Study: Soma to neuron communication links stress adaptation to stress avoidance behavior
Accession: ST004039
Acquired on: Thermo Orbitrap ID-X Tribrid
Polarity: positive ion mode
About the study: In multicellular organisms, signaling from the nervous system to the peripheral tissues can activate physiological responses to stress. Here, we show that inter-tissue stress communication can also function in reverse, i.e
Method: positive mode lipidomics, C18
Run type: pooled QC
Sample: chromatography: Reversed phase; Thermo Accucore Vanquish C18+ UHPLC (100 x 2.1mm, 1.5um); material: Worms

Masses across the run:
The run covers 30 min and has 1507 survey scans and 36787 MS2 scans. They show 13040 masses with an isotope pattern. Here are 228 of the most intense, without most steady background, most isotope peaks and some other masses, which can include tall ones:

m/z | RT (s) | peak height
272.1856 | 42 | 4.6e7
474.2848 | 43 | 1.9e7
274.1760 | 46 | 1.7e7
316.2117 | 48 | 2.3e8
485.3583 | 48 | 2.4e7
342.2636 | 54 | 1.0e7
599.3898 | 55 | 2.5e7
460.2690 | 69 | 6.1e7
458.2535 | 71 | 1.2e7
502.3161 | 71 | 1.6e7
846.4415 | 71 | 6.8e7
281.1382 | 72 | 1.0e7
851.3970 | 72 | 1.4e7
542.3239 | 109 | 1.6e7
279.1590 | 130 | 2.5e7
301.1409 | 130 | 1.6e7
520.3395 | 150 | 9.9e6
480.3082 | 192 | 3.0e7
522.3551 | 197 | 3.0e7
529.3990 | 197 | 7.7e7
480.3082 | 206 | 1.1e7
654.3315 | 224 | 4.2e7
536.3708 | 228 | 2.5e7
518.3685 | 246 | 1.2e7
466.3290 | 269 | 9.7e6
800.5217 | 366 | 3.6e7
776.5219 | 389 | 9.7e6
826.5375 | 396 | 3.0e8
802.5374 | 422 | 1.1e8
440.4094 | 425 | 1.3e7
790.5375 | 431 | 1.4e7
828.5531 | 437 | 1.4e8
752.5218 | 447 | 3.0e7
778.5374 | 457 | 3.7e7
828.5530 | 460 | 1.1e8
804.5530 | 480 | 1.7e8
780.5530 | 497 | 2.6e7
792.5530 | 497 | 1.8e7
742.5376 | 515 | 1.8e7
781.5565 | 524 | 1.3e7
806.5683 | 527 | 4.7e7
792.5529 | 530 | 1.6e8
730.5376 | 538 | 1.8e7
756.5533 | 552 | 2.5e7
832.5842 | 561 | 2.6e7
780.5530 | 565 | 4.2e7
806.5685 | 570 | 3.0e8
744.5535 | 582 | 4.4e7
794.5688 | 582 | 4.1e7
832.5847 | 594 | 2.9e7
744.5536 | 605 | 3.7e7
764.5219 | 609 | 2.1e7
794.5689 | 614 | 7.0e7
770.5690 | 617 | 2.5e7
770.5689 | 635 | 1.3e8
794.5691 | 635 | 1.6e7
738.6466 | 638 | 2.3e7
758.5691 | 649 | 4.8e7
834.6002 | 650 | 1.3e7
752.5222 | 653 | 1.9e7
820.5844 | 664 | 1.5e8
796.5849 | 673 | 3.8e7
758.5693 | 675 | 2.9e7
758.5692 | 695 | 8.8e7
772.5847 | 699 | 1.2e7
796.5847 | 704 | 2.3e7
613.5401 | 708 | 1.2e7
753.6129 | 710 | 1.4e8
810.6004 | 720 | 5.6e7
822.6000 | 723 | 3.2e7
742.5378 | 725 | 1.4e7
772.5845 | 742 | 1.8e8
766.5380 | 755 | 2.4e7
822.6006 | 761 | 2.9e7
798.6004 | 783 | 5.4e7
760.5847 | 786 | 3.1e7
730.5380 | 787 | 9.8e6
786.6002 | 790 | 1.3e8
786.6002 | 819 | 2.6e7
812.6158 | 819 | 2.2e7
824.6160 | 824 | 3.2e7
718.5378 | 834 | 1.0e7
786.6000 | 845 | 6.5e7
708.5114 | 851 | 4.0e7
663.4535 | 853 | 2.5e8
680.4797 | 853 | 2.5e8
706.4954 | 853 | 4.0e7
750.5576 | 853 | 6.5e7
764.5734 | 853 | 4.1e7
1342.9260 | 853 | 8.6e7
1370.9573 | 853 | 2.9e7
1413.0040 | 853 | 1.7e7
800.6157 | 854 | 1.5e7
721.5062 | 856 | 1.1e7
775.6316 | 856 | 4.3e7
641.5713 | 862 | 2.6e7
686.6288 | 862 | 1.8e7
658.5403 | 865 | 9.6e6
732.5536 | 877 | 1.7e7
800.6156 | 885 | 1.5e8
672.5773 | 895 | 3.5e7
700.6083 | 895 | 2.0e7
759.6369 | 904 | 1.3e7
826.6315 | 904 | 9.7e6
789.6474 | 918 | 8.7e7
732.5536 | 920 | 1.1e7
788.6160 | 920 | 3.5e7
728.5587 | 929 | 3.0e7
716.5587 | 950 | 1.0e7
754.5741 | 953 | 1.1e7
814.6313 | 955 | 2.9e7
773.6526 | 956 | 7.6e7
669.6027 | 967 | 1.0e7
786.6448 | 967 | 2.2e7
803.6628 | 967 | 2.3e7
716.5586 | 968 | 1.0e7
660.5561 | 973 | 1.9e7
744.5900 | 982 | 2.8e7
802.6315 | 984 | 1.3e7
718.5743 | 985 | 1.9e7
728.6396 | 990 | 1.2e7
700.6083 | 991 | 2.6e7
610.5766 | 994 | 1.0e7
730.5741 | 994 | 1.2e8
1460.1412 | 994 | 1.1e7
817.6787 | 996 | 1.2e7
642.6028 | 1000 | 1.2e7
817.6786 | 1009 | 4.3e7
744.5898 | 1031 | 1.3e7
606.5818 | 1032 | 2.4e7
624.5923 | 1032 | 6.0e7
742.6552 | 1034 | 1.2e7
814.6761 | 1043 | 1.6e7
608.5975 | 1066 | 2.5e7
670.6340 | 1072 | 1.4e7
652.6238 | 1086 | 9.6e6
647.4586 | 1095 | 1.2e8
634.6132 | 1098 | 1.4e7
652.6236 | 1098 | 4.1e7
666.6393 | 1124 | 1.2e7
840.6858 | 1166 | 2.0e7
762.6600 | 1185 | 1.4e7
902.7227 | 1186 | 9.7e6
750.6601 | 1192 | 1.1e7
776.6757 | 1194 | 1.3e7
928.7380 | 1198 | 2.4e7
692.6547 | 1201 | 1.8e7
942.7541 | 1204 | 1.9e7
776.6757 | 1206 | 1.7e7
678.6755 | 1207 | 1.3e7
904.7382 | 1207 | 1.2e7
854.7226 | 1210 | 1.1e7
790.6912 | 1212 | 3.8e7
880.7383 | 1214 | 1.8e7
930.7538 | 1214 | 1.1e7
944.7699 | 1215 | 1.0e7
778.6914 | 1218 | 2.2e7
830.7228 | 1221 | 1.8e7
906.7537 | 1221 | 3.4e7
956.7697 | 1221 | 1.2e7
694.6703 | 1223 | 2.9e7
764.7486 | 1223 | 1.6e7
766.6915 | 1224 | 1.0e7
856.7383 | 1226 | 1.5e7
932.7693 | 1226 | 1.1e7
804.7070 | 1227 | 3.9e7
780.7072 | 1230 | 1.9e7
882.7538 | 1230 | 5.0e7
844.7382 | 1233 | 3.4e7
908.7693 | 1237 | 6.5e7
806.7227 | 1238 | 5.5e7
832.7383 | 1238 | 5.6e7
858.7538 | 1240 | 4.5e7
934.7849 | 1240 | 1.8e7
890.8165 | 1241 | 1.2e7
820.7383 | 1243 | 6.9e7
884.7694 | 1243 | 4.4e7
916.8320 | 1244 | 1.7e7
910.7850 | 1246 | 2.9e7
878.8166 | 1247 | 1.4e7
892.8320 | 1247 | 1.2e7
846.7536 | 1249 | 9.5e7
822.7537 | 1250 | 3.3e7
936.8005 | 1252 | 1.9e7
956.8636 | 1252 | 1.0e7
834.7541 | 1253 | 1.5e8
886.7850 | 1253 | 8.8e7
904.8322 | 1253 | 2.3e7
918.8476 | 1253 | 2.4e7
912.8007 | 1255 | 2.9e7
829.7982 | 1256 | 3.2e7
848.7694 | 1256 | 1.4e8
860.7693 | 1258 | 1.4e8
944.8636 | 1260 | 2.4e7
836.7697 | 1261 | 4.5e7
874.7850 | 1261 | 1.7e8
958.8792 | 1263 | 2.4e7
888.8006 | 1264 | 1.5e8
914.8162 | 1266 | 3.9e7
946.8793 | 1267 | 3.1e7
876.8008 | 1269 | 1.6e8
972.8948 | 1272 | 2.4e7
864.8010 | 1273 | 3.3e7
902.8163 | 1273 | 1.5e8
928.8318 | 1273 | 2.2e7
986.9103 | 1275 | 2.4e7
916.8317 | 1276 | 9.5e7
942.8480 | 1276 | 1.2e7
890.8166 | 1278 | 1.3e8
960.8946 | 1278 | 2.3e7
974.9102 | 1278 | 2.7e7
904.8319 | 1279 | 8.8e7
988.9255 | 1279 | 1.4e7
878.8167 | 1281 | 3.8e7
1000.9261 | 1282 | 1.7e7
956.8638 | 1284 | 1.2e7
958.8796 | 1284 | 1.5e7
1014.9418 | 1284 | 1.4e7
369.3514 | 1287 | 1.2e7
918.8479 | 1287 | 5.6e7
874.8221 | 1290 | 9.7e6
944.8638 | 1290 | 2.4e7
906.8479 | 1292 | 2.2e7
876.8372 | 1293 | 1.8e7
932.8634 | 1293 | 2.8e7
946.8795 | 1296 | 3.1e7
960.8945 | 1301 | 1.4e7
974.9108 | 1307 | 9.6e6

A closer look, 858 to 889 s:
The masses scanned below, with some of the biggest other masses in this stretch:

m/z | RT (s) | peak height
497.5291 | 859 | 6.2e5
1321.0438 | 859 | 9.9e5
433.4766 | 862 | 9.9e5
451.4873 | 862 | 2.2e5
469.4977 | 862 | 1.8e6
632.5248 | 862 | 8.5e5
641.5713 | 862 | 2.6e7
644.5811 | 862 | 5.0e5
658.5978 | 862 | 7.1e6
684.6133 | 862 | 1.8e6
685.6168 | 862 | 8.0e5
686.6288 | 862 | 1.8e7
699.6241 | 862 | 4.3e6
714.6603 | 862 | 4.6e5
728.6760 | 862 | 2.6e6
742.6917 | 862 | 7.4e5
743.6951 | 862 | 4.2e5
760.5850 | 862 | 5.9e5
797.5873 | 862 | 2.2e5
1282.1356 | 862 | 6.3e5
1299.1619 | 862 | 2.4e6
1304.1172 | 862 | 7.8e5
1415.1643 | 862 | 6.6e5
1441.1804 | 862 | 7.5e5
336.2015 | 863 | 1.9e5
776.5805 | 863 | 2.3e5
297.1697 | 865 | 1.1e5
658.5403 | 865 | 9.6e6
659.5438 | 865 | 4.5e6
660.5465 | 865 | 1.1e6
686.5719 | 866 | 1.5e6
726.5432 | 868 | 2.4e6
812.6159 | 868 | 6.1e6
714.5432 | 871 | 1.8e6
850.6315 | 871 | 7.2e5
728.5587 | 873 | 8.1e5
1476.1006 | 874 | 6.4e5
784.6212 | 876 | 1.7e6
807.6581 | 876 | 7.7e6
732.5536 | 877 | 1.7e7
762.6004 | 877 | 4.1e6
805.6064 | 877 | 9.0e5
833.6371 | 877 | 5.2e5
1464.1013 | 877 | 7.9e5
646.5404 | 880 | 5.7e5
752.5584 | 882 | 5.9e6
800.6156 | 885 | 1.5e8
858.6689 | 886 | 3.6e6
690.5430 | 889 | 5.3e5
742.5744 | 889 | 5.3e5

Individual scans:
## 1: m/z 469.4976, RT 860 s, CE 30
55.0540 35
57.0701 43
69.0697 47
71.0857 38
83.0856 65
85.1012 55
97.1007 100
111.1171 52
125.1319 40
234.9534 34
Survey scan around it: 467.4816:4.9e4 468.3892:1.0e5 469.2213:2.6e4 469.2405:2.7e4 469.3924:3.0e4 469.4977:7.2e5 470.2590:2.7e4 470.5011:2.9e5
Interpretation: Best ion formula, uncertain: C31H65O2+. Confidence 0.85. Likely class: Fatty Acyls.
Peak assignments: 55.0540 = C4H7+; 57.0701 = C4H9+; 69.0697 = C5H9+; 71.0857 = C5H11+; 83.0856 = C6H11+; 85.1012 = C6H13+; 97.1007 = C7H13+; 111.1171 = C8H15+; 125.1319 = C9H17+

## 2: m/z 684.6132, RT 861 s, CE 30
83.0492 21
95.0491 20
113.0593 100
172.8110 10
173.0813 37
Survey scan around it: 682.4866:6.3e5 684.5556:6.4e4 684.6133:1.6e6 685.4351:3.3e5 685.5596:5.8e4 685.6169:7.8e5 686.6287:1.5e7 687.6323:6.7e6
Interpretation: Best ion formula, uncertain: C41H82NO6+. This scan alone may not settle the call. Confidence 0.80.
Peak assignments: 83.0492 = C5H7O+; 95.0491 = C6H7O+; 113.0593 = C6H9O2+; 173.0813 = C8H13O4+

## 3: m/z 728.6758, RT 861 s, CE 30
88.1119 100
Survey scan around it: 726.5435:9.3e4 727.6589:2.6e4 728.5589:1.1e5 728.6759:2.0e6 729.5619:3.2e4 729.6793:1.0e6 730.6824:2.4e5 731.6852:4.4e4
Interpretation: Small ions: 88.1119 C5H14N+. Candidate ion formulas, none certain: C44H90NO6+ 0.79.

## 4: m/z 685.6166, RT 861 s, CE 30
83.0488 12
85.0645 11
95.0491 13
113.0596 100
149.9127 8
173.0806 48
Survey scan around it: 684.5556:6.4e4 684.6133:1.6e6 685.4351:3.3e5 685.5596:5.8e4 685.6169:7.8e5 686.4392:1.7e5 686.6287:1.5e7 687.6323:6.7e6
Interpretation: Best ion formula, uncertain: C41H82NO6+. The selected precursor is its M+1 isotope peak. Confidence 0.76.

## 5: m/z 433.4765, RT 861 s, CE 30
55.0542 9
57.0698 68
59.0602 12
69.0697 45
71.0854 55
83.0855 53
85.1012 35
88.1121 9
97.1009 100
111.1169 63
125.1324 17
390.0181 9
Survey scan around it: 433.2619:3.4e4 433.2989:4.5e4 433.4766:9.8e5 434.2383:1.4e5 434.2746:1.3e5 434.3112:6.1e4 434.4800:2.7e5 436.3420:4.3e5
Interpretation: The ion is best explained as C31H61+.
Peak assignments: 55.0542 = C4H7+; 57.0698 = C4H9+; 69.0697 = C5H9+; 71.0854 = C5H11+; 83.0855 = C6H11+; 85.1012 = C6H13+; 97.1009 = C7H13+; 111.1169 = C8H15+; 125.1324 = C9H17+

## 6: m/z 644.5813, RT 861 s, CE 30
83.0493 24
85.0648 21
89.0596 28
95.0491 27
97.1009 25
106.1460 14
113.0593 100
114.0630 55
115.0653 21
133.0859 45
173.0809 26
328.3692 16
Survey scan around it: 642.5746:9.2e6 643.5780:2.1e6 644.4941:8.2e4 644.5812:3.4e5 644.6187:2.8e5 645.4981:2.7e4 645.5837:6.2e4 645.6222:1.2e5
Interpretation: Small ions: 173.0809 C8H13O4+, 133.0859 C6H13O3+, 113.0593 C6H9O2+, 97.1009 C7H13+, 95.0491 C6H7O+, 89.0596 C4H9O2+, 85.0648 C5H9O+, 83.0493 C5H7O+. Possible markers: 133.0859 (polyethylene glycol unit), 89.0596 (polyethylene glycol unit). The spectrum may be mixed.

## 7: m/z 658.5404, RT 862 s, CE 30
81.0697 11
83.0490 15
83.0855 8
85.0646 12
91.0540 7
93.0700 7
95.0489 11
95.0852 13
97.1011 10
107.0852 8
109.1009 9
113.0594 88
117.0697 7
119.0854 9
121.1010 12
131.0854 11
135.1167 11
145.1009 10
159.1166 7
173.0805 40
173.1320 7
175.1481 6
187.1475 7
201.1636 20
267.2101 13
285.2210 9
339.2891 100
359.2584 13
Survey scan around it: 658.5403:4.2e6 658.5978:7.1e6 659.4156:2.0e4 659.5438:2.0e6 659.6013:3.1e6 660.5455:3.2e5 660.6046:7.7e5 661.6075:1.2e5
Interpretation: Best ion formula, uncertain: C41H72NO5+.
Peak assignments: 81.0697 = C6H9+; 83.0490 = C5H7O+; 83.0855 = C6H11+; 85.0646 = C5H9O+; 91.0540 = C7H7+; 93.0700 = C7H9+; 95.0489 = C6H7O+; 95.0852 = C7H11+; 97.1011 = C7H13+; 107.0852 = C8H11+; 109.1009 = C8H13+; 113.0594 = C6H9O2+; 117.0697 = C9H9+; 119.0854 = C9H11+; 121.1010 = C9H13+; 131.0854 = C10H11+; 135.1167 = C10H15+; 145.1009 = C11H13+; 159.1166 = C12H15+; 173.0805 = C8H13O4+; 173.1320 = C13H17+; 175.1481 = C13H19+; 187.1475 = C14H19+; 201.1636 = C15H21+; 267.2101 = C20H27+; 285.2210 = C20H29O+; 339.2891 = C21H39O3+; 359.2584 = C23H35O3+

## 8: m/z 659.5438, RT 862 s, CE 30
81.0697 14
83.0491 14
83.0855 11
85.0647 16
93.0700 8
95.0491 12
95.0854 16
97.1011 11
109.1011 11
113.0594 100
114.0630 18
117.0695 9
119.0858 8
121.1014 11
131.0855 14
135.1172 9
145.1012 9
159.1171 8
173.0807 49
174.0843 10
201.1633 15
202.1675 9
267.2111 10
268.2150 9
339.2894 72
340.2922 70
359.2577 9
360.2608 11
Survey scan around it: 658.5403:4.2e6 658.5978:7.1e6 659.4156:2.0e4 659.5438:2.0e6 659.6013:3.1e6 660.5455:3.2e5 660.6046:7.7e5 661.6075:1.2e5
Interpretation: Best ion formula, uncertain: C41H72NO5+. The spectrum may be mixed.

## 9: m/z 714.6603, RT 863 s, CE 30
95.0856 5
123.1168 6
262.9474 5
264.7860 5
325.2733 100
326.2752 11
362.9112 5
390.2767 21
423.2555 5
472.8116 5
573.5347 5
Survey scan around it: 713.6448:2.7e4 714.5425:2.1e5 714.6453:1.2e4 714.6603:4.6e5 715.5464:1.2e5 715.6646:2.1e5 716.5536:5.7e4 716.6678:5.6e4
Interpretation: Candidate ion formulas, none certain: C43H88NO6+ 0.86. If right, neutral C43H84O6, [M+NH4]+. If C43H88NO6+: fragment formulas: 325.2733 C20H37O3+, 123.1168 C9H15+, 95.0856 C7H11+.

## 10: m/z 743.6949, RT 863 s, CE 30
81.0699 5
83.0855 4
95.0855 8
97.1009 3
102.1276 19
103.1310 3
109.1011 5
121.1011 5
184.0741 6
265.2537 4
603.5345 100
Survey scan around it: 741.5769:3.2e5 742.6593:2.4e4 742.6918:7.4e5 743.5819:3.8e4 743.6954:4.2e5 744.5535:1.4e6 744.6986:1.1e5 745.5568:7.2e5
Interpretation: Small ions: 109.1011 C8H13+, 102.1276 C6H16N+, 95.0855 C7H11+.

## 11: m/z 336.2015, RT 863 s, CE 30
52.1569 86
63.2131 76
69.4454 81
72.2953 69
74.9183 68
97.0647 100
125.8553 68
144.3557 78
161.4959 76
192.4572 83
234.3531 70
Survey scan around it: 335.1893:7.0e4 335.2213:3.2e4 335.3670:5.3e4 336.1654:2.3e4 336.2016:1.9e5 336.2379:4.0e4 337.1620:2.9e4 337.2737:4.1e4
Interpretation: Best ion formula, uncertain: C15H30NO7+. Another ion of the same compound would help confirm this. Some main peaks are unassigned, so the spectrum may be mixed.

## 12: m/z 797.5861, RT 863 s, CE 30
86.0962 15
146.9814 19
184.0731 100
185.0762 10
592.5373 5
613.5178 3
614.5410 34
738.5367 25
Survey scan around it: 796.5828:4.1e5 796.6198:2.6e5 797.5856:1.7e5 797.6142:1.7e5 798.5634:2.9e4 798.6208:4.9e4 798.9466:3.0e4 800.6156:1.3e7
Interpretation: Best ion formula, uncertain: C45H83NO8P+.

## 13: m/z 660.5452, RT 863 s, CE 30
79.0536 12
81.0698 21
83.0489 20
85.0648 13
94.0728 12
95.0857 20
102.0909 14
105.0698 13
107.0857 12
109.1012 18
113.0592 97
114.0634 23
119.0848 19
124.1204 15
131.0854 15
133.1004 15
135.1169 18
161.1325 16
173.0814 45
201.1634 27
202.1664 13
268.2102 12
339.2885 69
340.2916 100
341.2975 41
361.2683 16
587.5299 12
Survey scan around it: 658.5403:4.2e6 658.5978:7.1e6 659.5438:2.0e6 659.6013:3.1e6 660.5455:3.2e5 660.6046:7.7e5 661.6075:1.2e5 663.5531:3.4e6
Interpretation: Small ions: 173.0814 C9H9N4+, 161.1325 C12H17+, 135.1169 C10H15+, 131.0854 C10H11+, 119.0848 C9H11+, 113.0592 C6H9O2+, 109.1012 C8H13+, 107.0857 C8H11+, 105.0698 C8H9+, 102.0909 C5H12NO+, 95.0857 C7H11+, 85.0648 C5H9O+, 83.0489 C5H7O+, 81.0698 C6H9+. The spectrum may be mixed.

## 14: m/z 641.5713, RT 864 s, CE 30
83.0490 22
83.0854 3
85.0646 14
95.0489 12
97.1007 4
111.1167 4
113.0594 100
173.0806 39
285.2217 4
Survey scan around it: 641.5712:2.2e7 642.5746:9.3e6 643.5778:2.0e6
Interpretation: Best ion formula, uncertain: C39H77O6+. Confidence 0.61.
Peak assignments: 83.0490 = C5H7O+; 85.0646 = C5H9O+; 95.0489 = C6H7O+; 97.1007 = C7H13+; 113.0594 = C6H9O2+; 173.0806 = C8H13O4+; 285.2217 = C20H29O+

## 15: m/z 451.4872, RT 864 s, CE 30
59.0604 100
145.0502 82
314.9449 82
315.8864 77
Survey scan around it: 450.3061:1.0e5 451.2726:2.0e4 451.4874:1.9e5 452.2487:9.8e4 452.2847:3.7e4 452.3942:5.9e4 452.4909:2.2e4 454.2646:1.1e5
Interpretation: Best ion formula, uncertain: C31H63O+. Another ion of the same compound would help confirm this. Some main peaks are unassigned, so the spectrum may be mixed.

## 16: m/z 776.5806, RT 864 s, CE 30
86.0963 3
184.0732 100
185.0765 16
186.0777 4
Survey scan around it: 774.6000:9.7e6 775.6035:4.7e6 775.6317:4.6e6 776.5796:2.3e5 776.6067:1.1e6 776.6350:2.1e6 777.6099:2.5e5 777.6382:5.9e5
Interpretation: Likely the lipid PC 34:1;O (C42H82NO9P, [M+H]+). Confidence 0.73. The spectrum may be mixed.
Peak assignments: 184.0732 = C5H15NO4P+

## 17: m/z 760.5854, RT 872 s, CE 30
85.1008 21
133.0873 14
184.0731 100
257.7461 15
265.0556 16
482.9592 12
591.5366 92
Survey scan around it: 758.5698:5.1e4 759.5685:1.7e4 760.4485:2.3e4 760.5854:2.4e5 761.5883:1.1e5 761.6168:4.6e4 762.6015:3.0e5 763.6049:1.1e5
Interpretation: PC 34:1, C42H82NO8P, [M+H]+; phosphatidylcholine by its class-specific fragments.
Peak assignments: 85.1008 = C6H13+; 184.0731 = C5H15NO4P+; 591.5366 = C41H69NO+•

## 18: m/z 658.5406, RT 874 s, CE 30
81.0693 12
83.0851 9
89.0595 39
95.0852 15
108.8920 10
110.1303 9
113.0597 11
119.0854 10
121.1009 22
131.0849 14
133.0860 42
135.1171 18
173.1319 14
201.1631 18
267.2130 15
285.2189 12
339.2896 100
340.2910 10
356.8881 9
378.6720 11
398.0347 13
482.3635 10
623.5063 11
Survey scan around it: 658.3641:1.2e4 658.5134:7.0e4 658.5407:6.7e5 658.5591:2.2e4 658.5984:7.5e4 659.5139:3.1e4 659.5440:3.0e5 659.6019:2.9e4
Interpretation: C41H72NO5+; most likely C41H68O5 as [M+NH4]+. No structure assigned. Confidence 0.94. Likely class: Glycerolipids.
Peak assignments: 81.0693 = C6H9+; 83.0851 = C6H11+; 95.0852 = C7H11+; 113.0597 = C6H9O2+; 119.0854 = C9H11+; 121.1009 = C9H13+; 131.0849 = C10H11+; 135.1171 = C10H15+; 173.1319 = C13H17+; 201.1631 = C15H21+; 339.2896 = C21H39O3+

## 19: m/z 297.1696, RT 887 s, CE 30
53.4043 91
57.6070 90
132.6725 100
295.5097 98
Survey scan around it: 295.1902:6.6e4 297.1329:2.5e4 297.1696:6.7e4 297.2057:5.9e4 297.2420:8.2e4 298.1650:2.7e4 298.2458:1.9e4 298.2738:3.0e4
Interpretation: Best ion formula, uncertain: C16H25O5+. Another ion of the same compound would help confirm this. Some main peaks are unassigned, so the spectrum may be mixed. The spectrum may be mixed.

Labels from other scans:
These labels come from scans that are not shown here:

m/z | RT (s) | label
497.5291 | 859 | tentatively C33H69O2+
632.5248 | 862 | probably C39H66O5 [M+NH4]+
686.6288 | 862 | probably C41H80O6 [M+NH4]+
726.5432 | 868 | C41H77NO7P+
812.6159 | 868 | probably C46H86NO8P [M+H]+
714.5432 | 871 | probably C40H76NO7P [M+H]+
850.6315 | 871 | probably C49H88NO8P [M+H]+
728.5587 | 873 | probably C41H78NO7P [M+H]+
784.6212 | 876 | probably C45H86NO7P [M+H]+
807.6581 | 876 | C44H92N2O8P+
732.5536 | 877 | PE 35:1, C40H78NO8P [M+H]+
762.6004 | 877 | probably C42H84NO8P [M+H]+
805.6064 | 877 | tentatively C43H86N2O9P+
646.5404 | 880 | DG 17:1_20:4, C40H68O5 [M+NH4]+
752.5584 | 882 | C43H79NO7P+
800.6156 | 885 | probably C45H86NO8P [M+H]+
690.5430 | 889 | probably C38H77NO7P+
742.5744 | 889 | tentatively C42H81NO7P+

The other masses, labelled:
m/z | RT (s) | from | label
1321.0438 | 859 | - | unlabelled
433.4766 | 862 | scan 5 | C31H61+
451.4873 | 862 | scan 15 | tentatively C31H63O+ (the spectrum may be mixed)
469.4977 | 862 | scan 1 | tentatively C31H65O2+
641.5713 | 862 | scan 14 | tentatively C39H77O6+, which with 658.5978, 1282.1356, 1304.1172 and 1299.1619 fits [M+H]+ of C39H76O6
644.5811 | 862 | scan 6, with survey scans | probably an isotope peak of 641.5713
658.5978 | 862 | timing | probably [M+NH4]+ of the molecule that gives 641.5713 (tentatively C39H76O6)
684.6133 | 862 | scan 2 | tentatively C41H82NO6+
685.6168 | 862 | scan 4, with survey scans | probably an isotope peak of 684.6133
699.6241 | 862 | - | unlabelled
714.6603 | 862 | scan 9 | unlabelled
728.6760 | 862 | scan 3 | unlabelled
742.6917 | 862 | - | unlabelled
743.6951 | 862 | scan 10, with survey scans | probably an isotope peak of 742.6917
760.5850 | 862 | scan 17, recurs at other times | PC 34:1, C42H82NO8P [M+H]+ (perhaps background, or a peak's tail)
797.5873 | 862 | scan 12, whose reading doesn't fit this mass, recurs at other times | unlabelled (perhaps background, or a peak's tail)
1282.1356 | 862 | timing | probably [2M+H]+ of the molecule that gives 641.5713 (tentatively C39H76O6)
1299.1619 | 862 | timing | probably [2M+NH4]+ of the molecule that gives 641.5713 (tentatively C39H76O6)
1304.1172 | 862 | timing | probably [2M+Na]+ of the molecule that gives 641.5713 (tentatively C39H76O6)
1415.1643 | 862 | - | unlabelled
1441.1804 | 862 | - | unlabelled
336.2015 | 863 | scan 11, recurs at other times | tentatively C15H30NO7+ (the spectrum may be mixed) (perhaps background, or a peak's tail)
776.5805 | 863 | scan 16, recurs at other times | likely PC 34:1;O, C42H82NO9P [M+H]+ (the spectrum may be mixed) (perhaps background, or a peak's tail)
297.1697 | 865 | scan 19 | tentatively C16H25O5+ (the spectrum may be mixed)
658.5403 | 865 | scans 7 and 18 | probably C41H68O5 [M+NH4]+
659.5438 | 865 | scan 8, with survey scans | probably an isotope peak of 658.5403
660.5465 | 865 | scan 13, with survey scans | probably an isotope peak of 658.5403
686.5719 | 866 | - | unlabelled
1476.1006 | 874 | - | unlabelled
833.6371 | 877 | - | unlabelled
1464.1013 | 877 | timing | probably [2M+H]+ of the molecule that gives 732.5536 (PE 35:1)
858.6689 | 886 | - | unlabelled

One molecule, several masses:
- At 862 s, 5 masses probably come from one molecule, C39H76O6: 641.5713 [M+H]+, 658.5978 [M+NH4]+, 1282.1356 [2M+H]+, 1304.1172 [2M+Na]+ and 1299.1619 [2M+NH4]+.
- At 877 s, 2 masses probably come from one molecule, PE 35:1 (C40H78NO8P): 732.5536 [M+H]+ and 1464.1013 [2M+H]+.